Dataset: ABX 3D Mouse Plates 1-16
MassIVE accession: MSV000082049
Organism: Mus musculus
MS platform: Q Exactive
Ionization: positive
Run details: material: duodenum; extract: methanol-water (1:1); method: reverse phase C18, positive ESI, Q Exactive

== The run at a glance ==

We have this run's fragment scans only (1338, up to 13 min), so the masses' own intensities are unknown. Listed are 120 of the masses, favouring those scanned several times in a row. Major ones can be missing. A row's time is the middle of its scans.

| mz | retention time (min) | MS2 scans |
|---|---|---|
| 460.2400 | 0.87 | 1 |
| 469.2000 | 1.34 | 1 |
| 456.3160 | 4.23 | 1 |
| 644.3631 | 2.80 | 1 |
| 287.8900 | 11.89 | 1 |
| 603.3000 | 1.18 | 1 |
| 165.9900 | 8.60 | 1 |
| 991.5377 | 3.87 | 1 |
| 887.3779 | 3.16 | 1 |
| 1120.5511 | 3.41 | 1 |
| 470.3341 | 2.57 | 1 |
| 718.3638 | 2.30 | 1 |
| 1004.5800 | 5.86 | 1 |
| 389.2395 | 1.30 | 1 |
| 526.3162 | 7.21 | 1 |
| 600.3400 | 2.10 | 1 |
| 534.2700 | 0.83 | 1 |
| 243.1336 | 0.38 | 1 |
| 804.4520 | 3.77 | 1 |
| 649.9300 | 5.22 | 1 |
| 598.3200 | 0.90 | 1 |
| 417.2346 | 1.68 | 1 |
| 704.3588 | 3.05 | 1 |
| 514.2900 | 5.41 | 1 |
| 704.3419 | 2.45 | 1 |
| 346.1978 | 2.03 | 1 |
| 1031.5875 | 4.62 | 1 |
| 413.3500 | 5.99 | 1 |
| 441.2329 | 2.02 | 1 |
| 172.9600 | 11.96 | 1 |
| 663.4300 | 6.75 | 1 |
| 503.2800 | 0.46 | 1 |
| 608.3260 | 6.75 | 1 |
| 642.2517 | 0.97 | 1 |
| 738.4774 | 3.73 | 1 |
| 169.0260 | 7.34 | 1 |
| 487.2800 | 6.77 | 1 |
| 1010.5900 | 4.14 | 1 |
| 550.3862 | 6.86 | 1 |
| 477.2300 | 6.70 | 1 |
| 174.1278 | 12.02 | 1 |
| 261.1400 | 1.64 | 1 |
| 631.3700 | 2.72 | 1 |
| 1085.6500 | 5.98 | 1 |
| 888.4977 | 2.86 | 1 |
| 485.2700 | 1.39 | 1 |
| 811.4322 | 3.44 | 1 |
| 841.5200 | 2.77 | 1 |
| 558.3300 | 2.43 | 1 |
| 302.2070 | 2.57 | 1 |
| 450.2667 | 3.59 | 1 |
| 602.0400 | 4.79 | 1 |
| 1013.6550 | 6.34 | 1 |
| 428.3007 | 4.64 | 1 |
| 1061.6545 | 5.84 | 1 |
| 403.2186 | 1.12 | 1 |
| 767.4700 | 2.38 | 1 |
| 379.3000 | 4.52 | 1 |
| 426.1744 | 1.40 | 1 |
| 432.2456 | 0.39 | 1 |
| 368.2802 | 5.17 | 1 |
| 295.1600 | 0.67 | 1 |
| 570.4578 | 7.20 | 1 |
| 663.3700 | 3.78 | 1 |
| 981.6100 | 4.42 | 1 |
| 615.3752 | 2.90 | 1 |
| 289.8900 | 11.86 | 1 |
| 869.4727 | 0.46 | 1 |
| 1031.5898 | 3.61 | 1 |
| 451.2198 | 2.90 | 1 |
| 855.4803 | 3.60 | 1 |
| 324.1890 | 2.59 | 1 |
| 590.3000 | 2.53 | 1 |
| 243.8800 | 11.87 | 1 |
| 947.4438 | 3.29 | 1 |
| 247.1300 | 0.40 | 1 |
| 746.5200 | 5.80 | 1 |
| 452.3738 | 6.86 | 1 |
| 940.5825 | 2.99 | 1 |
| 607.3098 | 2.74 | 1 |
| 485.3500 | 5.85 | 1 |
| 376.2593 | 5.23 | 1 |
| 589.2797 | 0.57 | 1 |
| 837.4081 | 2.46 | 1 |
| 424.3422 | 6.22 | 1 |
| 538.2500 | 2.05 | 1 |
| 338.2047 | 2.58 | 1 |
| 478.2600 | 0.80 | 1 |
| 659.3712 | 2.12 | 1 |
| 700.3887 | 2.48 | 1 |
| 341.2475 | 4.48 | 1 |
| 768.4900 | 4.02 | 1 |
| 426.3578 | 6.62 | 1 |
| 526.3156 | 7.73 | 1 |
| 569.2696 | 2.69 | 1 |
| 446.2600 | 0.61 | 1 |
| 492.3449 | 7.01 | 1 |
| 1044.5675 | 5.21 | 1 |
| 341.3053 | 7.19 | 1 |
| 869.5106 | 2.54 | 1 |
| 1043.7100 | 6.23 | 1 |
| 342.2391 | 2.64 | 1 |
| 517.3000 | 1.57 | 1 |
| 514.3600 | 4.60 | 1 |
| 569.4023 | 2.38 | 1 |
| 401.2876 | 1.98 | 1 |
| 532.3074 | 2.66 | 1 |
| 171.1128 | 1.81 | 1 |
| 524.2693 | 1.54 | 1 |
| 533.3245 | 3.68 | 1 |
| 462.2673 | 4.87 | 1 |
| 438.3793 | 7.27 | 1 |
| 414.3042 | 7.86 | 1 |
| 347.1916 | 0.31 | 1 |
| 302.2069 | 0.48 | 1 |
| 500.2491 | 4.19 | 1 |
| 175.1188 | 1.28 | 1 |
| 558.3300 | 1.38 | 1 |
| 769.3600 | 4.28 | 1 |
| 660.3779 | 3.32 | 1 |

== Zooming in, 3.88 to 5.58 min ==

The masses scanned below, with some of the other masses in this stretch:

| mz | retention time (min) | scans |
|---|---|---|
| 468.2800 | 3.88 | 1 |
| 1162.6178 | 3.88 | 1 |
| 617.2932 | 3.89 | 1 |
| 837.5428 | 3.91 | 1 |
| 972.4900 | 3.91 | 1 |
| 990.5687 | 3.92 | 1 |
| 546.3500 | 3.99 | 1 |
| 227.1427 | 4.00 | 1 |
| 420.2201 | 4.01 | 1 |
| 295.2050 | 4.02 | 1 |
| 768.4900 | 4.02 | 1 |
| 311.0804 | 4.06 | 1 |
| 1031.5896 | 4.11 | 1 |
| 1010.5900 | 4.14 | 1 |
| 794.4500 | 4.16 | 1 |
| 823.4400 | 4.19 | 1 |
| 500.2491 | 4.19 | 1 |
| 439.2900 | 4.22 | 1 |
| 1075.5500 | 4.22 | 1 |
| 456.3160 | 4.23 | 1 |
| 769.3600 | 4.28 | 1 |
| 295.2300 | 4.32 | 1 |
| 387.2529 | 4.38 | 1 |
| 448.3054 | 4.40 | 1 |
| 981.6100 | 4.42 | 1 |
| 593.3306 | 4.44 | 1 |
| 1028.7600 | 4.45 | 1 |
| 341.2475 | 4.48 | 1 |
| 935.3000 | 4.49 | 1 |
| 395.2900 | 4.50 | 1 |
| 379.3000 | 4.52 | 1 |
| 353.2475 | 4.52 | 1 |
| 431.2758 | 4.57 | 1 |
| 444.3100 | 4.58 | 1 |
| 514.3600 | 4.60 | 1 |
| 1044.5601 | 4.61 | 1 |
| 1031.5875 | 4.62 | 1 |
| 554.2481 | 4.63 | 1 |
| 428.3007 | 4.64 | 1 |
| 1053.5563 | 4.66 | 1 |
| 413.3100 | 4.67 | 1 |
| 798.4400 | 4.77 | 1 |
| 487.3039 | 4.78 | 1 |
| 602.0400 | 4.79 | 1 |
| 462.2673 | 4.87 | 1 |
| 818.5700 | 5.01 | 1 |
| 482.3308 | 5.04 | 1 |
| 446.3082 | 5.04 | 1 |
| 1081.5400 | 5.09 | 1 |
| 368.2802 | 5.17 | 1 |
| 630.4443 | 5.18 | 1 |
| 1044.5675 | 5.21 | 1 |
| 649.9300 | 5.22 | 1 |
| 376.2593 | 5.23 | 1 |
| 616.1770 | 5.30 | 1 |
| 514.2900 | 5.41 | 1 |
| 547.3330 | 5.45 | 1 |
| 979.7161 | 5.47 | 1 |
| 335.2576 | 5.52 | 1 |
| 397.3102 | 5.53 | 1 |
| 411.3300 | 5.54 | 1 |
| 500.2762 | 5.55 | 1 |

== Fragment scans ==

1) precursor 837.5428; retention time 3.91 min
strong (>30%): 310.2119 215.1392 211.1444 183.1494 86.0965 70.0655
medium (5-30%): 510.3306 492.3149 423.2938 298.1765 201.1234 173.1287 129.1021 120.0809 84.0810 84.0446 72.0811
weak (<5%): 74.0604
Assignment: Best ion formula, uncertain: C41H73N8O10+.
Peaks:
- 492.3149 = C20H42N7O7+
- 423.2938 = C17H39N6O6+
- 310.2119 = C16H28N3O3+
- 215.1392 = C10H19N2O3+
- 211.1444 = C11H19N2O2+
- 201.1234 = C9H17N2O3+
- 183.1494 = C10H19N2O+
- 173.1287 = C8H17N2O2+
- 120.0809 = C8H10N+
- 86.0965 = C5H12N+
- 84.0810 = C5H10N+
- 84.0446 = C4H6NO+
- 74.0604 = C3H8NO+
- 72.0811 = C4H10N+
- 70.0655 = C4H8N+

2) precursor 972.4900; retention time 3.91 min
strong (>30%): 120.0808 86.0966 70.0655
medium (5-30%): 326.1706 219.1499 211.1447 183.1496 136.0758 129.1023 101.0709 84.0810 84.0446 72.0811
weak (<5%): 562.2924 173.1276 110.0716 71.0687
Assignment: Best ion formula, uncertain: C50H67N8O12+. What was isolated is the M+1 isotope of that ion.

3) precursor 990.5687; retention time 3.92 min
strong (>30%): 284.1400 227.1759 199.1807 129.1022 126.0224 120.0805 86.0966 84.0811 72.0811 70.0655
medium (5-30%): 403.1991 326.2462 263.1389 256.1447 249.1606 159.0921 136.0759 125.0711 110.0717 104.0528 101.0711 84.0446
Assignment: Likely formula C51H75N9O11 ([M+H]+, ion C51H76N9O11+).
Peaks:
- 284.1400 = C16H18N3O2+
- 263.1389 = C14H19N2O3+
- 256.1447 = C15H18N3O+
- 249.1606 = C14H21N2O2+
- 227.1759 = C12H23N2O2+
- 199.1807 = C11H23N2O+
- 159.0921 = C10H11N2+
- 136.0759 = C8H10NO+
- 125.0711 = C6H9N2O+
- 120.0805 = C8H10N+
- 110.0717 = C5H8N3+
- 101.0711 = C4H9N2O+
- 86.0966 = C5H12N+
- 84.0811 = C5H10N+
- 84.0446 = C4H6NO+
- 72.0811 = C4H10N+
- 70.0655 = C4H8N+

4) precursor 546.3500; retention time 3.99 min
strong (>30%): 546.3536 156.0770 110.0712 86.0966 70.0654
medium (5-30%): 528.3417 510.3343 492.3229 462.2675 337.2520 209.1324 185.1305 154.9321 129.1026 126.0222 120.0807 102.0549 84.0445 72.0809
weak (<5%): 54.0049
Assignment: Small ions: 156.0770 C6H10N3O2+, 120.0807 C8H10N+, 110.0712 C5H8N3+, 102.0549 C4H8NO2+, 86.0966 C5H12N+, 84.0445 C4H6NO+, 72.0809 C4H10N+, 70.0654 C4H8N+. Often a marker: 120.0807 (phenylalanine immonium), 110.0712 (histidine immonium), 86.0966 (leucine or isoleucine immonium); isomers are possible.

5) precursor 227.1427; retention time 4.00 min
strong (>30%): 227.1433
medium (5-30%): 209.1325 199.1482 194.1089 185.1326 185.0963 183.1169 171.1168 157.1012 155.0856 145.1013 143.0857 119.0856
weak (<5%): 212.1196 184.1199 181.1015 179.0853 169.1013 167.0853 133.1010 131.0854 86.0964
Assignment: Losses from the precursor: H2O to 209.1325, CO to 199.1482, C2H2O to 185.1326, C3H6 to 185.0963. Small ions: 171.1168 C13H15+, 169.1013 C13H13+, 157.1012 C12H13+, 155.0856 C12H11+, 145.1013 C11H13+, 143.0857 C11H11+, 133.1010 C10H13+, 131.0854 C10H11+, 119.0856 C9H11+.

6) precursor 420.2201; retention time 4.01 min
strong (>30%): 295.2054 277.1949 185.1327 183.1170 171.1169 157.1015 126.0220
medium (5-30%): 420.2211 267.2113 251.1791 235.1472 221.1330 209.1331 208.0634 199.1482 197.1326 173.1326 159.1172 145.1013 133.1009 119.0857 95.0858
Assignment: Formula candidates: C23H34NO4S+, score 0.87. If right, neutral C23H33NO4S, [M+H]+. Under C23H34NO4S+: fragment formulas: 295.2054 C21H27O+, 277.1949 C21H25+, 267.2113 C20H27+, 251.1791 C19H23+, 221.1330 C17H17+, 209.1331 C16H17+, 208.0634 C7H14NO4S+, 199.1482 C15H19+, 197.1326 C15H17+, 185.1327 C14H17+, 183.1170 C14H15+, 173.1326 C13H17+, 171.1169 C13H15+, 159.1172 C12H15+, 157.1015 C12H13+, 145.1013 C11H13+, 133.1009 C10H13+, 126.0220 C2H8NO3S+, 119.0857 C9H11+, 95.0858 C7H11+.

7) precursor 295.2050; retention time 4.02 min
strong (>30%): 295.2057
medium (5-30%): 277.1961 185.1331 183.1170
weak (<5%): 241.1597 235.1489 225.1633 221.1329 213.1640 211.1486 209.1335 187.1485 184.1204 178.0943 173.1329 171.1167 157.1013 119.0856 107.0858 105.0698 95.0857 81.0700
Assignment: Best ion formula, uncertain: C21H27O+. This scan alone may not settle the call.
Peaks:
- 295.2057 = C21H27O+ (precursor)
- 277.1961 = C21H25+ (loss of H2O)
- 241.1597 = C17H21O+ (loss of C4H6)
- 235.1489 = C18H19+ (loss of C3H8O)
- 225.1633 = C17H21+ (loss of C4H6O)
- 221.1329 = C17H17+ (loss of C4H10O)
- 213.1640 = C16H21+ (loss of C5H6O)
- 211.1486 = C16H19+ (loss of C5H8O)
- 209.1335 = C16H17+ (loss of C5H10O)
- 187.1485 = C14H19+ (loss of C7H8O)
- 185.1331 = C14H17+ (loss of C7H10O)
- 183.1170 = C14H15+ (loss of C7H12O)
- 173.1329 = C13H17+ (loss of C8H10O)
- 171.1167 = C13H15+ (loss of C8H12O)
- 157.1013 = C12H13+ (loss of C9H14O)
- 119.0856 = C9H11+ (loss of C12H16O)
- 107.0858 = C8H11+ (loss of C13H16O)
- 105.0698 = C8H9+ (loss of C13H18O)
- 95.0857 = C7H11+
- 81.0700 = C6H9+

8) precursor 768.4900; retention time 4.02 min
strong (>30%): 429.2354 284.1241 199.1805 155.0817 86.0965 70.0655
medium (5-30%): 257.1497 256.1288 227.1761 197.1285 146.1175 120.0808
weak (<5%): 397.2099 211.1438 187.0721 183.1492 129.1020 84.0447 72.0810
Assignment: Small ions: 155.0817 C7H11N2O2+, 146.1175 C7H16NO2+, 120.0808 C8H10N+, 86.0965 C5H12N+, 70.0655 C4H8N+. Often a marker: 86.0965 (leucine or isoleucine immonium), 70.0655 (proline immonium); isomers are possible.

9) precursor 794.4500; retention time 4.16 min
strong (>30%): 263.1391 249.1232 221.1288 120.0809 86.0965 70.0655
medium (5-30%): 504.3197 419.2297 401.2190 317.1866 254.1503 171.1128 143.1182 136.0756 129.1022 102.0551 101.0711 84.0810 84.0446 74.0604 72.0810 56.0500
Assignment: Small ions: 171.1128 C8H15N2O2+, 143.1182 C7H15N2O+, 136.0756 C8H10NO+, 120.0809 C8H10N+, 102.0551 C4H8NO2+, 101.0711 C4H9N2O+, 86.0965 C5H12N+, 84.0810 C5H10N+, 84.0446 C4H6NO+, 74.0604 C3H8NO+, 72.0810 C4H10N+, 70.0655 C4H8N+, 56.0500 C3H6N+. Often a marker: 120.0809 (phenylalanine immonium), 86.0965 (leucine or isoleucine immonium), 84.0810 (lysine or pipecolate immonium); isomers are possible.

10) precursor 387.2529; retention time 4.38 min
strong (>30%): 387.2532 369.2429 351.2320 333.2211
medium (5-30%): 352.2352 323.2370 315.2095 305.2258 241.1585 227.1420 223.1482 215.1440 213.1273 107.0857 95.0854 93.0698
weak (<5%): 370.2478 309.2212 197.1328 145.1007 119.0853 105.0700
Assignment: Level 3: related to the [M+H]+ ion of 3a-7,12-diketo-cholanic-acid, CC(CCC(=O)O)C1CCC2C3C(=O)CC4CC(O)CCC4(C)C3CC(=O)C12C, with -H2O (-18.0106 Da). That gives C24H35O4+. The scaffold is a hypothesis.
Peaks:
- 387.2532 = C24H35O4+ (precursor)
- 369.2429 = C24H33O3+ (loss of H2O)
- 351.2320 = C24H31O2+ (loss of 2 H2O)
- 333.2211 = C24H29O+ (loss of 3 H2O)
- 323.2370 = C23H31O+ (loss of CH2O2 + H2O)
- 305.2258 = C23H29+
- 223.1482 = C17H19+ (loss of C7H16O4)
- 215.1440 = C15H19O+ (loss of C9H16O3)
- 213.1273 = C15H17O+ (loss of C9H18O3)
- 197.1328 = C15H17+ (loss of C9H18O4)
- 145.1007 = C11H13+
- 119.0853 = C9H11+
- 107.0857 = C8H11+
- 105.0700 = C8H9+
- 95.0854 = C7H11+
- 93.0698 = C7H9+

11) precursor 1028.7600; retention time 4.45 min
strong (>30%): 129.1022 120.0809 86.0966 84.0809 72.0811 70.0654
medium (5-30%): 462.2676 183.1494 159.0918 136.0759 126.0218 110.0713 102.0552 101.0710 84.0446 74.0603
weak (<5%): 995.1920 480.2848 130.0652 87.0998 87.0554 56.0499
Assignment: Small ions: 159.0918 C10H11N2+, 136.0759 C8H10NO+, 120.0809 C8H10N+, 110.0713 C5H8N3+, 102.0552 C4H8NO2+, 101.0710 C4H9N2O+, 86.0966 C5H12N+, 84.0809 C5H10N+, 84.0446 C4H6NO+, 74.0603 C3H8NO+, 72.0811 C4H10N+, 70.0654 C4H8N+. Often a marker: 136.0759 (tyrosine immonium), 120.0809 (phenylalanine immonium), 110.0713 (histidine immonium); isomers are possible.

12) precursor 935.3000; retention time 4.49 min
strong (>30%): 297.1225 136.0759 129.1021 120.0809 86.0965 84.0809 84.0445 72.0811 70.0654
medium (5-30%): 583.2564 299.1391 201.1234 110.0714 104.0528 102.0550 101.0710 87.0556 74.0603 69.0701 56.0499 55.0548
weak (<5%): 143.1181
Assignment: Small ions: 136.0759 C8H10NO+, 120.0809 C8H10N+, 110.0714 C5H8N3+, 102.0550 C4H8NO2+, 101.0710 C4H9N2O+, 87.0556 C3H7N2O+, 86.0965 C5H12N+, 84.0809 C5H10N+, 84.0445 C4H6NO+, 74.0603 C3H8NO+, 72.0811 C4H10N+, 70.0654 C4H8N+, 69.0701 C5H9+, 56.0499 C3H6N+, 55.0548 C4H7+. Often a marker: 136.0759 (tyrosine immonium), 120.0809 (phenylalanine immonium), 110.0714 (histidine immonium); isomers are possible.

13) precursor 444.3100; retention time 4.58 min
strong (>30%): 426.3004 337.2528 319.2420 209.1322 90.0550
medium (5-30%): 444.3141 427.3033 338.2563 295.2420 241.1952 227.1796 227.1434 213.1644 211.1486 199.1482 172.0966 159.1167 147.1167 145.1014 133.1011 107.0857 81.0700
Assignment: C27H45NO6, seen as [M+H-2H2O]+. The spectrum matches Ala-CA, O=C(CCC(C)C1CCC2C3C(O)CC4CC(O)CCC4(C)C3CC(O)C12C)NC(C)C(=O)O (MSI level 2). Ambiguous: Ala-aMCA (CC(NC(=O)CCC(C)C1CCC2C3C(O)C(O)C4CC(O)CCC4(C)C3CCC12C)C(=O)O) fits too.
Peaks:
- 444.3141 = C27H42NO4+ (precursor)
- 426.3004 = C27H40NO3+ (loss of H2O)
- 337.2528 = C24H33O+ (loss of C3H9NO3)
- 319.2420 = C24H31+
- 295.2420 = C22H31+ (loss of C5H11NO4)
- 241.1952 = C18H25+
- 227.1796 = C17H23+
- 227.1434 = C16H19O+
- 213.1644 = C16H21+
- 211.1486 = C16H19+
- 209.1322 = C16H17+
- 199.1482 = C15H19+
- 172.0966 = C8H14NO3+
- 159.1167 = C12H15+
- 147.1167 = C11H15+
- 145.1014 = C11H13+
- 133.1011 = C10H13+
- 107.0857 = C8H11+
- 90.0550 = C3H8NO2+

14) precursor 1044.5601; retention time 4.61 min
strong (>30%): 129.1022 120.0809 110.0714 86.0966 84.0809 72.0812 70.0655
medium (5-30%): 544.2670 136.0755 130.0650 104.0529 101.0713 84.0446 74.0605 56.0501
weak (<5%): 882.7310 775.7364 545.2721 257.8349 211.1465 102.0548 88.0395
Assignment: Small ions: 136.0755 C8H10NO+, 130.0650 C9H8N+, 120.0809 C8H10N+, 110.0714 C5H8N3+, 101.0713 C4H9N2O+, 86.0966 C5H12N+, 84.0809 C5H10N+, 84.0446 C4H6NO+, 74.0605 C3H8NO+, 72.0812 C4H10N+, 70.0655 C4H8N+, 56.0501 C3H6N+. Often a marker: 136.0755 (tyrosine immonium), 120.0809 (phenylalanine immonium), 110.0714 (histidine immonium); isomers are possible.

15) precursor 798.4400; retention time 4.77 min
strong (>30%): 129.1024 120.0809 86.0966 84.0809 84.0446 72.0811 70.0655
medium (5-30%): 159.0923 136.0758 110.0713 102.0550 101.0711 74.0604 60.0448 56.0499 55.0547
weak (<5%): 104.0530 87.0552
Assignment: Small ions: 159.0923 C10H11N2+, 136.0758 C8H10NO+, 120.0809 C8H10N+, 110.0713 C5H8N3+, 102.0550 C4H8NO2+, 101.0711 C4H9N2O+, 86.0966 C5H12N+, 84.0809 C5H10N+, 84.0446 C4H6NO+, 74.0604 C3H8NO+, 72.0811 C4H10N+, 70.0655 C4H8N+, 60.0448 C2H6NO+, 56.0499 C3H6N+, 55.0547 C4H7+. Often a marker: 136.0758 (tyrosine immonium), 120.0809 (phenylalanine immonium), 110.0713 (histidine immonium); isomers are possible.

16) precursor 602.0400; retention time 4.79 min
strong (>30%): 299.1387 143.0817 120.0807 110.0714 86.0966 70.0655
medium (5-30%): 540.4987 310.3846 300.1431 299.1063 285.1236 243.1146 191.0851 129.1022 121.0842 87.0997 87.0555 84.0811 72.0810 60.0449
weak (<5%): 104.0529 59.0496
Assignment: Small ions: 143.0817 C6H11N2O2+, 120.0807 C8H10N+, 110.0714 C5H8N3+, 87.0555 C3H7N2O+, 86.0966 C5H12N+, 84.0811 C5H10N+, 72.0810 C4H10N+, 70.0655 C4H8N+, 60.0449 C2H6NO+. Often a marker: 120.0807 (phenylalanine immonium), 110.0714 (histidine immonium), 86.0966 (leucine or isoleucine immonium); isomers are possible.

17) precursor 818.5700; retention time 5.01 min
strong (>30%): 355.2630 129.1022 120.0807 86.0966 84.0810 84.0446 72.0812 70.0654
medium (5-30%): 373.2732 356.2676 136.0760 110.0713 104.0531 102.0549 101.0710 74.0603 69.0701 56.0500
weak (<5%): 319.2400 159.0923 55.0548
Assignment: Small ions: 136.0760 C8H10NO+, 120.0807 C8H10N+, 110.0713 C5H8N3+, 102.0549 C4H8NO2+, 101.0710 C4H9N2O+, 86.0966 C5H12N+, 84.0810 C5H10N+, 84.0446 C4H6NO+, 74.0603 C3H8NO+, 72.0812 C4H10N+, 70.0654 C4H8N+, 69.0701 C5H9+, 56.0500 C3H6N+. Often a marker: 136.0760 (tyrosine immonium), 120.0807 (phenylalanine immonium), 110.0713 (histidine immonium); isomers are possible.

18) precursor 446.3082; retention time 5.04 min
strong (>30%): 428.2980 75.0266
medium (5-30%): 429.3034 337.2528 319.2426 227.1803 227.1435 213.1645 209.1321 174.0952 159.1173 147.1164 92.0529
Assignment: Best ion formula, uncertain: C27H44NO2S+.
Peaks:
- 428.2980 = C27H42NOS+ (loss of H2O)
- 337.2528 = C24H33O+
- 319.2426 = C24H31+
- 227.1803 = C17H23+
- 227.1435 = C16H19O+
- 213.1645 = C16H21+
- 209.1321 = C16H17+
- 174.0952 = C8H16NOS+
- 159.1173 = C12H15+
- 147.1164 = C11H15+
- 92.0529 = C3H10NS+
- 75.0266 = C3H7S+
Chance of each structure:
- CSCCNC(=O)CCC(C)C1CCC2C3C(O)C(O)C4CC(O)CCC4(C)C3CCC12C as [M+H-2H2O]+ 0.17
- CSCCNC(=O)CCC(C)C1CCC2C3C(O)CC4CC(=O)CCC4(C)C3CCC12C as [M+H-H2O]+ (in silico) 0.06
- not listed 0.77

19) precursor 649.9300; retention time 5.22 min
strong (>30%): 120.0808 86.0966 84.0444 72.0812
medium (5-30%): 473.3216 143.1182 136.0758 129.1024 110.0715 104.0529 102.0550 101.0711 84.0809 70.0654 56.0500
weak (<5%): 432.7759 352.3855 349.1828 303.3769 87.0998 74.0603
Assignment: Small ions: 143.1182 C7H15N2O+, 136.0758 C8H10NO+, 120.0808 C8H10N+, 110.0715 C5H8N3+, 102.0550 C4H8NO2+, 101.0711 C4H9N2O+, 86.0966 C5H12N+, 84.0809 C5H10N+, 84.0444 C4H6NO+, 72.0812 C4H10N+, 70.0654 C4H8N+, 56.0500 C3H6N+. Often a marker: 136.0758 (tyrosine immonium), 120.0808 (phenylalanine immonium), 110.0715 (histidine immonium); isomers are possible.

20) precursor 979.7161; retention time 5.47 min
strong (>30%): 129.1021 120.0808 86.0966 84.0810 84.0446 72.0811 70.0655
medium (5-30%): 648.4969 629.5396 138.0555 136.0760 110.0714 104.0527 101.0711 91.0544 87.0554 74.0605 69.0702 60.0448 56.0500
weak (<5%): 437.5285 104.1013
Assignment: Small ions: 138.0555 C7H8NO2+, 136.0760 C8H10NO+, 120.0808 C8H10N+, 110.0714 C5H8N3+, 101.0711 C4H9N2O+, 91.0544 C7H7+, 87.0554 C3H7N2O+, 86.0966 C5H12N+, 84.0810 C5H10N+, 84.0446 C4H6NO+, 74.0605 C3H8NO+, 72.0811 C4H10N+, 70.0655 C4H8N+, 69.0702 C5H9+, 60.0448 C2H6NO+, 56.0500 C3H6N+. Often a marker: 136.0760 (tyrosine immonium), 120.0808 (phenylalanine immonium), 86.0966 (leucine or isoleucine immonium); isomers are possible.

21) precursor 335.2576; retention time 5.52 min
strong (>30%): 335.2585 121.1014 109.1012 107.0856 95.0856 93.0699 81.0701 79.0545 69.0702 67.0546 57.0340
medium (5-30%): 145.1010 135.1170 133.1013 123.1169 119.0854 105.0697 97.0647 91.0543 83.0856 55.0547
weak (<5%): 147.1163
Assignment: The ion is C21H35O3+. Possibly formed in the source.
Peaks:
- 335.2585 = C21H35O3+ (precursor)
- 147.1163 = C11H15+ (loss of C10H20O3)
- 145.1010 = C11H13+ (loss of C10H22O3)
- 135.1170 = C10H15+
- 133.1013 = C10H13+
- 123.1169 = C9H15+
- 121.1014 = C9H13+
- 119.0854 = C9H11+
- 109.1012 = C8H13+
- 107.0856 = C8H11+
- 105.0697 = C8H9+
- 97.0647 = C6H9O+
- 95.0856 = C7H11+
- 93.0699 = C7H9+
- 91.0543 = C7H7+
- 83.0856 = C6H11+
- 81.0701 = C6H9+
- 79.0545 = C6H7+
- 69.0702 = C5H9+
- 67.0546 = C5H7+
- 57.0340 = C3H5O+
- 55.0547 = C4H7+

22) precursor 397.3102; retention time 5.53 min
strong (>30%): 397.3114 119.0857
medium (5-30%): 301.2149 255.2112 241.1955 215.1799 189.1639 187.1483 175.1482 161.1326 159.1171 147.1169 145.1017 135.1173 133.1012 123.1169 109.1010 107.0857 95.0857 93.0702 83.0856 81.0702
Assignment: The ion is C27H41O2+.
Peaks:
- 397.3114 = C27H41O2+ (precursor)
- 255.2112 = C19H27+ (loss of C8H14O2)
- 241.1955 = C18H25+ (loss of C9H16O2)
- 215.1799 = C16H23+ (loss of C11H18O2)
- 189.1639 = C14H21+
- 187.1483 = C14H19+
- 175.1482 = C13H19+
- 161.1326 = C12H17+
- 159.1171 = C12H15+
- 147.1169 = C11H15+
- 145.1017 = C11H13+
- 135.1173 = C10H15+
- 133.1012 = C10H13+
- 123.1169 = C9H15+
- 119.0857 = C9H11+
- 109.1010 = C8H13+
- 107.0857 = C8H11+
- 95.0857 = C7H11+
- 93.0702 = C7H9+
- 83.0856 = C6H11+
- 81.0702 = C6H9+

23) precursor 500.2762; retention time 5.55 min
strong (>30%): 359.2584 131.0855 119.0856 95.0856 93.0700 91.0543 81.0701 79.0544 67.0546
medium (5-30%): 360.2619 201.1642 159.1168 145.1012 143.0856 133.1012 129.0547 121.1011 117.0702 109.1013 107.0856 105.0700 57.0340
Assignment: Level 3: LPE 20:5 | C25H42NO7P | [M+H]+. The chain is known only by its carbons and double bonds.
Peaks:
- 359.2584 = C23H35O3+ (loss of C2H8NO4P)
- 201.1642 = C15H21+
- 159.1168 = C12H15+
- 145.1012 = C11H13+
- 143.0856 = C11H11+
- 133.1012 = C10H13+
- 131.0855 = C10H11+
- 129.0547 = C6H9O3+
- 121.1011 = C9H13+
- 119.0856 = C9H11+
- 117.0702 = C9H9+
- 109.1013 = C8H13+
- 107.0856 = C8H11+
- 105.0700 = C8H9+
- 95.0856 = C7H11+
- 93.0700 = C7H9+
- 91.0543 = C7H7+
- 81.0701 = C6H9+
- 79.0544 = C6H7+
- 67.0546 = C5H7+
- 57.0340 = C3H5O+

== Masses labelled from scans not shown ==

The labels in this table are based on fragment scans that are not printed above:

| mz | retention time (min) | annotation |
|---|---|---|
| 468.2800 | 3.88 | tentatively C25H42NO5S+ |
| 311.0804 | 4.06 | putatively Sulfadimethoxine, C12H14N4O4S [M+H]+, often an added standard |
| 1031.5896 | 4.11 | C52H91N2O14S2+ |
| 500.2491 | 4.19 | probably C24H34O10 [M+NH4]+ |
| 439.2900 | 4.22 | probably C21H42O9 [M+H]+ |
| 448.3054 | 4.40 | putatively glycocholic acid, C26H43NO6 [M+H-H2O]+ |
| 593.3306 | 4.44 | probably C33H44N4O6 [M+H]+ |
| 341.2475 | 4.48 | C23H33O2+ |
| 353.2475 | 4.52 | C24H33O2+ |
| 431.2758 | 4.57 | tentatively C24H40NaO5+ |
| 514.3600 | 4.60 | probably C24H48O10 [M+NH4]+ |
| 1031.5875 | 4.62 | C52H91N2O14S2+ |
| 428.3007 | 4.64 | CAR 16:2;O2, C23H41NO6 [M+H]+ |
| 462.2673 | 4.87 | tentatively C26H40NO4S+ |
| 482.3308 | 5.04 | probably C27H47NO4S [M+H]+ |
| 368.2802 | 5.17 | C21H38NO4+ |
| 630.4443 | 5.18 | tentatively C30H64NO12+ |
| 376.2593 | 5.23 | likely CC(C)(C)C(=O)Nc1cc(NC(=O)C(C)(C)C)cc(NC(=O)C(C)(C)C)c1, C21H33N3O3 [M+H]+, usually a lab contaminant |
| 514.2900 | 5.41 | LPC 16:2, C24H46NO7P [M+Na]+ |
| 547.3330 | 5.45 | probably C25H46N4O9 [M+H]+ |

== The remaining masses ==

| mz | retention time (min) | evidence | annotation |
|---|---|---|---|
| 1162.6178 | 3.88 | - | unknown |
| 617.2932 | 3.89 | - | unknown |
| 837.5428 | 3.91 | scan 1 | tentatively C41H73N8O10+ |
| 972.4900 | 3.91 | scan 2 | perhaps an isotope peak of C50H67N8O12+ |
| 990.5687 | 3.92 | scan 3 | probably C51H75N9O11 [M+H]+ |
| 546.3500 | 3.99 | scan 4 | unknown |
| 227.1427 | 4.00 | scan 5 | unknown |
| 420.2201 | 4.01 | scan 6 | unknown |
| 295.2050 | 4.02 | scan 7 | tentatively C21H27O+ |
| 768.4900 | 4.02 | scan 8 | unknown |
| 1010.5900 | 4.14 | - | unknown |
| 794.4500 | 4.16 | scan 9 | unknown |
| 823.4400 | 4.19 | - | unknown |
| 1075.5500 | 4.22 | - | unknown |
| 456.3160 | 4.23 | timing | probably [M+NH4]+ of the molecule that gives 439.2900 (C21H42O9) |
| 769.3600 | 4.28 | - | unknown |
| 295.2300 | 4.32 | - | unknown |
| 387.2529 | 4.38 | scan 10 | C24H35O4+ |
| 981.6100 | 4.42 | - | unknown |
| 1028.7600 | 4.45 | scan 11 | unknown |
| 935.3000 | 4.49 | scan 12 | unknown |
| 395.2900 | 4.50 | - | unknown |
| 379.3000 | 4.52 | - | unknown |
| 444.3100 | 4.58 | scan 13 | putatively Ala-CA or an isomer, C27H45NO6 [M+H-2H2O]+ |
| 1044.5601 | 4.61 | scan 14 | unknown |
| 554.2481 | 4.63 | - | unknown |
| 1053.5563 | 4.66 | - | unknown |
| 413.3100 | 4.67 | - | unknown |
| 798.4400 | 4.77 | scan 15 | unknown |
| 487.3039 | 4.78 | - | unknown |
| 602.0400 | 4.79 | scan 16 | unknown |
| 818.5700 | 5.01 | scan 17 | unknown |
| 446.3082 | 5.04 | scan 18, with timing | probably [M+H-2H2O]+ of the molecule that gives 482.3308 (C27H47NO4S) |
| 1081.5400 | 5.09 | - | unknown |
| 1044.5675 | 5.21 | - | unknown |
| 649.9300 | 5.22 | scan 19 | unknown |
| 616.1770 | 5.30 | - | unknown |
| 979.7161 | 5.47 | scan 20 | unknown |
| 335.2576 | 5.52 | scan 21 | C21H35O3+ |
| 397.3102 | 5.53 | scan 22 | C27H41O2+ |
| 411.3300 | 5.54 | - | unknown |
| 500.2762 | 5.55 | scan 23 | LPE 20:5, C25H42NO7P [M+H]+ |

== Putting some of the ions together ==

- At 4.22 min, 2 masses probably come from one molecule, C21H42O9: 439.2900 [M+H]+ and 456.3160 [M+NH4]+.
- At 5.04 min, 2 masses probably come from one molecule, C27H47NO4S: 482.3308 [M+H]+ and 446.3082 [M+H-2H2O]+.